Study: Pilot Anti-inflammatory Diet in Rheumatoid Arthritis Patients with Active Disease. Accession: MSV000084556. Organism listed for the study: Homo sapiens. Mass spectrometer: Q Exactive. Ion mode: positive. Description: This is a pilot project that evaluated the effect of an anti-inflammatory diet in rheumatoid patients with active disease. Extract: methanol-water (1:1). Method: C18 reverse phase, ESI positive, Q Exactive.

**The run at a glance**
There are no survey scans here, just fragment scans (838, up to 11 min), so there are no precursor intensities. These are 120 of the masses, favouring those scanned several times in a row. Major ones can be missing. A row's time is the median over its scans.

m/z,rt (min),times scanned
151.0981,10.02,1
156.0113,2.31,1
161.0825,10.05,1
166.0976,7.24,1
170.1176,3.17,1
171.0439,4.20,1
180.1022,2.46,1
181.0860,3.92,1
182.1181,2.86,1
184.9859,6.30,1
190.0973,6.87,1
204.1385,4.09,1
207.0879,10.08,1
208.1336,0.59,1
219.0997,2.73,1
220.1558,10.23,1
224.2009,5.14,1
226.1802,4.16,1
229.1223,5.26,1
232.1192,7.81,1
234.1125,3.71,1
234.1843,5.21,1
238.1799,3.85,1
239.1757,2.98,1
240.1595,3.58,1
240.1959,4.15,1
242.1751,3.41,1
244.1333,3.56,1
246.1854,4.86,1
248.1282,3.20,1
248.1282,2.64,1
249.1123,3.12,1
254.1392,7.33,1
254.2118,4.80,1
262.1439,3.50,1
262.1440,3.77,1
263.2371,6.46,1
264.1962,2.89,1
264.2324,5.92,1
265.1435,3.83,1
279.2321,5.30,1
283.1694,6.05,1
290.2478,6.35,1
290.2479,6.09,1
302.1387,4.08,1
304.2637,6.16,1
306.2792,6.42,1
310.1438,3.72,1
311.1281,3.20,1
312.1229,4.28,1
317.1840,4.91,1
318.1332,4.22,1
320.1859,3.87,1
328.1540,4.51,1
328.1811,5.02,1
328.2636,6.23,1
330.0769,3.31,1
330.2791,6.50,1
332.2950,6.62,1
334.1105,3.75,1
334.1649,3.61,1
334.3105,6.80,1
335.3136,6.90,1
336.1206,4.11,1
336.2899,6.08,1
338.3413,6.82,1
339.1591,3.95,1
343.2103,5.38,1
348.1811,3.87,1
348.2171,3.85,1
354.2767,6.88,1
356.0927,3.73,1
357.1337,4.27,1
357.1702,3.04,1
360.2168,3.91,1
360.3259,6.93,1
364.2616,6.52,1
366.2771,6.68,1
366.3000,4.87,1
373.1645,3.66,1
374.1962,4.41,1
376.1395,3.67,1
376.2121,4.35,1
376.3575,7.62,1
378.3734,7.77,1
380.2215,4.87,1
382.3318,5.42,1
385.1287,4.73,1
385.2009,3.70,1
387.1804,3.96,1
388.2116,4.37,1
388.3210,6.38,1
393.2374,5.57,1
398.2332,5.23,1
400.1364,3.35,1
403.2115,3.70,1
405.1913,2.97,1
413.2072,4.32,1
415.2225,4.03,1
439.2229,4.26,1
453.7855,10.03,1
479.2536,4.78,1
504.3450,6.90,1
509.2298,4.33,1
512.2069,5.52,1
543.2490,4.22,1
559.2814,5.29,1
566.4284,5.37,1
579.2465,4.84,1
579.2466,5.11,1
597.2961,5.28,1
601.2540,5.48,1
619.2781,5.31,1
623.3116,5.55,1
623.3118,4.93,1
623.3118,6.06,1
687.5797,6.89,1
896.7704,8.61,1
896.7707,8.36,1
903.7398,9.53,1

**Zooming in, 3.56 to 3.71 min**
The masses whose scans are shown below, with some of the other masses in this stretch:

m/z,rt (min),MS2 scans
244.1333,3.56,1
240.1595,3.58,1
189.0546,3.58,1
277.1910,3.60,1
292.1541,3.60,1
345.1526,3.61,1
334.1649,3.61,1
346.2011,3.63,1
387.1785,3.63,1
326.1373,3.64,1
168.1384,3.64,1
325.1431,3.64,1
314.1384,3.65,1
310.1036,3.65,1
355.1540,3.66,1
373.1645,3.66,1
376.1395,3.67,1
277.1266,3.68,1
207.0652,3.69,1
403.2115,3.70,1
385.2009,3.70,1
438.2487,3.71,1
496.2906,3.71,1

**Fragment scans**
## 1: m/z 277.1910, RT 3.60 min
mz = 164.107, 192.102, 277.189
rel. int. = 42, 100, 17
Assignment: Ion C16H25N2O2+, likely [M+H]+ of C16H24N2O2; structure open.
Fragment ions: 164.107 = C10H14NO+ (loss of C6H11NO); 192.102 = C11H14NO2+ (loss of C5H11N); 277.189 = precursor

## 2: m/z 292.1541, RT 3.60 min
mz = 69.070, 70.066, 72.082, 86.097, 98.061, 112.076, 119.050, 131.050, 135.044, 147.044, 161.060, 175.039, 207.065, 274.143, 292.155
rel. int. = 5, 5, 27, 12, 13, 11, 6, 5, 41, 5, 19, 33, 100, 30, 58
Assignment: The ion is C16H22NO4+.
Fragment ions: 69.070 = C5H9+; 70.066 = C4H8N+; 72.082 = C4H10N+; 86.097 = C5H12N+; 98.061 = C5H8NO+ (loss of C11H14O3); 112.076 = C6H10NO+ (loss of C10H12O3); 119.050 = C8H7O+ (loss of C8H15NO3); 131.050 = C9H7O+ (loss of C7H15NO3); 135.044 = C8H7O2+ (loss of C8H15NO2); 147.044 = C9H7O2+ (loss of C7H15NO2); 161.060 = C10H9O2+ (loss of C6H13NO2); 175.039 = C10H7O3+ (loss of C6H15NO); 207.065 = C11H11O4+ (loss of C5H11N); 274.143 = C16H20NO3+ (loss of H2O); 292.155 = precursor

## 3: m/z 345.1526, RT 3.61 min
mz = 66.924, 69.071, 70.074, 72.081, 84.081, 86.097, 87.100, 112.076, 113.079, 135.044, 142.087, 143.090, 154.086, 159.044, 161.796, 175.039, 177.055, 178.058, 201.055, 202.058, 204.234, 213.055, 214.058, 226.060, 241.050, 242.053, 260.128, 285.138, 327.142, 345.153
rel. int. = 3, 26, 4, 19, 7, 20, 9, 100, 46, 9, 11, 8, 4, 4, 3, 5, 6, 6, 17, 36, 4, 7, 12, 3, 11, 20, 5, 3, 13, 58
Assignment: Losses from the precursor: H2O to 327.142. Low-mass fragments fit 142.087 C7H12NO2+, 112.076 C6H10NO+, 86.097 C5H12N+, 84.081 C5H10N+, 72.081 C4H10N+. Possible markers: 86.097 (leucine or isoleucine immonium).

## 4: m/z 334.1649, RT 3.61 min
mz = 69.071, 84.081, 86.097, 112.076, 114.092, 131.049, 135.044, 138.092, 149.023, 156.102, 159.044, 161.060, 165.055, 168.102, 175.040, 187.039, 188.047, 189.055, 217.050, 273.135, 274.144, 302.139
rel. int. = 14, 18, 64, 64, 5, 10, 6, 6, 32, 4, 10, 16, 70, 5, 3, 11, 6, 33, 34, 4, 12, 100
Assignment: Tentatively COC(c1ccc2c(c1)OCO2)C(O)C=CC(=O)N1CCCCC1 (C18H23NO5, [M+H]+). Class: Benzodioxoles.
Fragment ions: 69.071 = C5H9+; 84.081 = C5H10N+; 86.097 = C5H12N+; 112.076 = C6H10NO+; 114.092 = C6H12NO+; 131.049 = C9H7O+; 135.044 = C8H7O2+ (loss of C10H17NO3); 138.092 = C8H12NO+ (loss of C10H12O4); 149.023 = C8H5O3+ (loss of C10H19NO2); 159.044 = C10H7O2+ (loss of C8H17NO3); 161.060 = C10H9O2+ (loss of C8H15NO3); 165.055 = C9H9O3+ (loss of C9H15NO2); 168.102 = C9H14NO2+ (loss of C9H10O3); 187.039 = C11H7O3+ (loss of C7H17NO2); 189.055 = C11H9O3+ (loss of C7H15NO2); 217.050 = C12H9O4+ (loss of C6H15NO); 274.144 = C16H20NO3+ (loss of C2H4O2); 302.139 = C17H20NO4+ (loss of CH4O)
Candidates for C18H23NO5 [M+H]+, with the chance of each: COC(c1ccc2c(c1)OCO2)C(O)C=CC(=O)N1CCCCC1: 0.53; other: 0.47

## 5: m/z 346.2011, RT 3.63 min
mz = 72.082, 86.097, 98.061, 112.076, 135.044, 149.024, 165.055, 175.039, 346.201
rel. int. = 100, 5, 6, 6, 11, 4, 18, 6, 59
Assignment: Tentative composition C20H28NO4+.
Fragment ions: 72.082 = C4H10N+; 86.097 = C5H12N+; 98.061 = C5H8NO+; 112.076 = C6H10NO+; 135.044 = C8H7O2+; 165.055 = C9H9O3+ (loss of C11H19NO); 175.039 = C10H7O3+ (loss of C10H21NO); 346.201 = precursor

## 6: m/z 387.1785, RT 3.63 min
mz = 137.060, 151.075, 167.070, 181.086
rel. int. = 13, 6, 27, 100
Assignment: Ion C22H27O6+, likely [M+H]+ of C22H26O6; structure open.
Fragment ions: 137.060 = C8H9O2+; 151.075 = C9H11O2+; 167.070 = C9H11O3+; 181.086 = C10H13O3+

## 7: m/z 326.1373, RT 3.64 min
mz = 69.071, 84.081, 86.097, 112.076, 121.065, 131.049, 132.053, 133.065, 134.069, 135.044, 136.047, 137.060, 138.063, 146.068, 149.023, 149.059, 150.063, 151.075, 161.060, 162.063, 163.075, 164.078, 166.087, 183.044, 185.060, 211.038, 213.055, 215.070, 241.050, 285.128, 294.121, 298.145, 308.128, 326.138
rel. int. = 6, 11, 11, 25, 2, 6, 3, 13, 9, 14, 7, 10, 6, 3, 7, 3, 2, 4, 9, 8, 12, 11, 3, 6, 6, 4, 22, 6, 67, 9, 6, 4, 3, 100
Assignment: Low-mass fragments fit 166.087 C9H12NO2+, 112.076 C6H10NO+, 86.097 C5H12N+, 84.081 C5H10N+, 69.071 C5H9+. Possible markers: 86.097 (leucine or isoleucine immonium), 84.081 (lysine or pipecolate immonium). Candidate ion formulas, none certain: C12H25NO7P+, score 0.38.

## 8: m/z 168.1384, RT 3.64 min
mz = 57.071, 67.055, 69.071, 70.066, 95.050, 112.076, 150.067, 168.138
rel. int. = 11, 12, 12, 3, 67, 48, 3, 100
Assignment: Ion C10H18NO+, likely [M+H]+ of C10H17NO; structure open.
Fragment ions: 57.071 = C4H9+ (loss of C6H9NO); 67.055 = C5H7+ (loss of C5H11NO); 69.071 = C5H9+ (loss of C5H9NO); 70.066 = C4H8N+ (loss of C6H10O); 95.050 = C6H7O+ (loss of C4H11N); 112.076 = C6H10NO+ (loss of C4H8); 168.138 = precursor
Candidates for C10H17NO [M+H]+, with the chance of each: N-(2-methylpropyl)hexa-2,4-dienamide, CC=CC=CC(=O)NCC(C)C: 0.26; other: 0.74

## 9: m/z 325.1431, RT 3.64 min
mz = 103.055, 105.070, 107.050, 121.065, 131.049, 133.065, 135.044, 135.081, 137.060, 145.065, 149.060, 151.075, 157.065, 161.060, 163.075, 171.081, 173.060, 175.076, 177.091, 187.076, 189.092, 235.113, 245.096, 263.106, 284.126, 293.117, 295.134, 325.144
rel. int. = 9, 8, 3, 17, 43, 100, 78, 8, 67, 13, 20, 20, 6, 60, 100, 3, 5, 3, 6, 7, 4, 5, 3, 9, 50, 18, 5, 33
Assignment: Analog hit: Secoisolariciresinol | COc1cc(CC(CO)C(CO)Cc2ccc(O)c(OC)c2)ccc1O | [M+H-2H2O]+ | delta -2.0157 | -H2. That gives C20H21O4+. The link is tentative.
Fragment ions: 103.055 = C8H7+; 105.070 = C8H9+; 107.050 = C7H7O+; 121.065 = C8H9O+; 131.049 = C9H7O+ (loss of C11H14O3); 133.065 = C9H9O+ (loss of C11H12O3); 135.044 = C8H7O2+ (loss of C12H14O2); 135.081 = C9H11O+ (loss of C11H10O3); 137.060 = C8H9O2+ (loss of C12H12O2); 145.065 = C10H9O+ (loss of C10H12O3); 149.060 = C9H9O2+ (loss of C11H12O2); 151.075 = C9H11O2+ (loss of C11H10O2); 157.065 = C11H9O+ (loss of C9H12O3); 161.060 = C10H9O2+ (loss of C10H12O2); 163.075 = C10H11O2+ (loss of C10H10O2); 171.081 = C12H11O+ (loss of C8H10O3); 173.060 = C11H9O2+ (loss of C9H12O2); 175.076 = C11H11O2+ (loss of C9H10O2); 177.091 = C11H13O2+ (loss of C9H8O2); 187.076 = C12H11O2+ (loss of C8H10O2); 189.092 = C12H13O2+ (loss of C8H8O2); 235.113 = C17H15O+ (loss of C3H6O3); 245.096 = C18H13O+; 293.117 = C19H17O3+ (loss of CH4O); 295.134 = C19H19O3+ (loss of CH2O); 325.144 = precursor

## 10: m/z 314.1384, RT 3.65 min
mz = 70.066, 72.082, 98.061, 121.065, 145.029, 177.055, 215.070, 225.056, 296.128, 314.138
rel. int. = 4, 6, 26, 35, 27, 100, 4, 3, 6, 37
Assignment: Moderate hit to feruloyltyramine, c1c(C=CC(=O)NCCc2ccc(O)cc2)ccc(O)c1OC; C18H19NO4 as [M+H]+. The formula is firmer than the structure.
Fragment ions: 121.065 = C8H9O+ (loss of C10H11NO3); 145.029 = C9H5O2+ (loss of C9H15NO2); 177.055 = C10H9O3+ (loss of C8H11NO); 314.138 = precursor

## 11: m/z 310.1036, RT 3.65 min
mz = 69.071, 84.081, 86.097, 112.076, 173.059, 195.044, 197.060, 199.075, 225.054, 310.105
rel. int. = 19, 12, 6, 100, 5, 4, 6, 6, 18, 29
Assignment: Candidate ion formulas, none certain: C13H16N3O6+, score 0.89. The first would be C13H15N3O6 as [M+H]+. If C13H16N3O6+: fragments: 173.059 C11H9O2+, 112.076 C6H10NO+, 86.097 C5H12N+, 84.081 C5H10N+, 69.071 C5H9+.

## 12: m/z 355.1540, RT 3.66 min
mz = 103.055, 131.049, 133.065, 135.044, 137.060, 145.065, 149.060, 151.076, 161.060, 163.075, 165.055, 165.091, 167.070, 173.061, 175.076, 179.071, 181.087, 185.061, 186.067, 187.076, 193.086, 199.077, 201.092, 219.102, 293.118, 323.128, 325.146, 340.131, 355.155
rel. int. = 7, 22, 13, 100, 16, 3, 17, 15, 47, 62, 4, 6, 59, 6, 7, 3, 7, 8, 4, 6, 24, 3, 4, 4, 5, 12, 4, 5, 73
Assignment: The ion is C21H23O5+.
Fragment ions: 103.055 = C8H7+; 131.049 = C9H7O+; 133.065 = C9H9O+; 135.044 = C8H7O2+; 137.060 = C8H9O2+; 149.060 = C9H9O2+; 151.076 = C9H11O2+; 161.060 = C10H9O2+ (loss of C11H14O3); 163.075 = C10H11O2+ (loss of C11H12O3); 165.055 = C9H9O3+ (loss of C12H14O2); 165.091 = C10H13O2+ (loss of C11H10O3); 167.070 = C9H11O3+ (loss of C12H12O2); 173.061 = C11H9O2+ (loss of C10H14O3); 175.076 = C11H11O2+ (loss of C10H12O3); 181.087 = C10H13O3+ (loss of C11H10O2); 185.061 = C12H9O2+ (loss of C9H14O3); 187.076 = C12H11O2+ (loss of C9H12O3); 193.086 = C11H13O3+ (loss of C10H10O2); 219.102 = C13H15O3+ (loss of C8H8O2); 293.118 = C19H17O3+ (loss of C2H6O2); 323.128 = C20H19O4+ (loss of CH4O); 355.155 = precursor

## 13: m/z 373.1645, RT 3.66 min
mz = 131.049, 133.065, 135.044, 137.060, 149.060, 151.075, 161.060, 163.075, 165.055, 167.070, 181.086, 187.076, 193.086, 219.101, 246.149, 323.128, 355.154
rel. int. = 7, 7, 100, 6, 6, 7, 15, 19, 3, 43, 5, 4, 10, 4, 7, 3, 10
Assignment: The ion is C21H25O6+.
Fragment ions: 131.049 = C9H7O+; 133.065 = C9H9O+; 135.044 = C8H7O2+; 137.060 = C8H9O2+; 149.060 = C9H9O2+; 151.075 = C9H11O2+; 161.060 = C10H9O2+; 163.075 = C10H11O2+; 167.070 = C9H11O3+; 181.086 = C10H13O3+ (loss of C11H12O3); 193.086 = C11H13O3+ (loss of C10H12O3); 355.154 = C21H23O5+ (loss of H2O)

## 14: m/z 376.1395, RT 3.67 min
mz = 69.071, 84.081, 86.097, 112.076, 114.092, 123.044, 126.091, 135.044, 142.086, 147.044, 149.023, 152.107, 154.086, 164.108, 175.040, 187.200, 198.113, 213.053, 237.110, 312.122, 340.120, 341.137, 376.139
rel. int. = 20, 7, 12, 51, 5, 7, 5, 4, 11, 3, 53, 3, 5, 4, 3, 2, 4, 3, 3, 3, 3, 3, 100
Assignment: Candidate ion formulas, none certain: C19H22NO7+, score 0.87. If C19H22NO7+: assigned ions: 198.113 C10H16NO3+, 175.040 C10H7O3+, 164.108 C10H14NO+, 154.086 C8H12NO2+, 152.107 C9H14NO+, 149.023 C8H5O3+, 147.044 C9H7O2+, 142.086 C7H12NO2+, 135.044 C8H7O2+, 126.091 C7H12NO+, 123.044 C7H7O2+, 114.092 C6H12NO+, 112.076 C6H10NO+, 86.097 C5H12N+, 84.081 C5H10N+, 69.071 C5H9+.

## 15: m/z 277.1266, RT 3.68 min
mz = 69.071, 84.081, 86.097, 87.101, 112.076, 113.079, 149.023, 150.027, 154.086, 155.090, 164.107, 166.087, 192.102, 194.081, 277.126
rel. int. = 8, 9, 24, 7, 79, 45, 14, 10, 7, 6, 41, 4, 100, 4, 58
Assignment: Low-mass fragments fit 154.086 C8H12NO2+, 112.076 C6H10NO+, 86.097 C5H12N+, 84.081 C5H10N+. Possible markers: 86.097 (leucine or isoleucine immonium).

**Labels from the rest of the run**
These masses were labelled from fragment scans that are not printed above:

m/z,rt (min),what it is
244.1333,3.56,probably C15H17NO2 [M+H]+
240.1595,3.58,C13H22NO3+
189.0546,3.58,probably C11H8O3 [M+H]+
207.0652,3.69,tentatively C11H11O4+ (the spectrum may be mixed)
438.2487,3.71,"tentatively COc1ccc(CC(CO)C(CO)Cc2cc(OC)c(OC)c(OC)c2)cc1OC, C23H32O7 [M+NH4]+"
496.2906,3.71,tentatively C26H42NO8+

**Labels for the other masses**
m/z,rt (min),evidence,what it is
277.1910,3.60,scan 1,probably C16H24N2O2 [M+H]+
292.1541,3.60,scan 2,C16H22NO4+
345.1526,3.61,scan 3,no label
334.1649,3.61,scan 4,"tentatively COC(c1ccc2c(c1)OCO2)C(O)C=CC(=O)N1CCCCC1, C18H23NO5 [M+H]+"
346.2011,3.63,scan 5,tentatively C20H28NO4+
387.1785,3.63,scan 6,probably C22H26O6 [M+H]+
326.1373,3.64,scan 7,no label
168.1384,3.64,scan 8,probably C10H17NO [M+H]+
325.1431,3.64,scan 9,C20H21O4+
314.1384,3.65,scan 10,"tentatively feruloyltyramine or an isomer, C18H19NO4 [M+H]+"
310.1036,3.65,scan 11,no label
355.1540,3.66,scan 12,C21H23O5+
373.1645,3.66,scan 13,C21H25O6+
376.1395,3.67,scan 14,no label
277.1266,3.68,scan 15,no label
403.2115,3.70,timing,probably [M+H-H2O]+ of the molecule that gives 438.2487 (C23H32O7)
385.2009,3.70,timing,probably [M+H-2H2O]+ of the molecule that gives 438.2487 (C23H32O7)

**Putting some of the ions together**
- At 3.71 min, 3 masses probably come from one molecule, tentatively COc1ccc(CC(CO)C(CO)Cc2cc(OC)c(OC)c(OC)c2)cc1OC (C23H32O7): 438.2487 [M+NH4]+, 403.2115 [M+H-H2O]+ and 385.2009 [M+H-2H2O]+.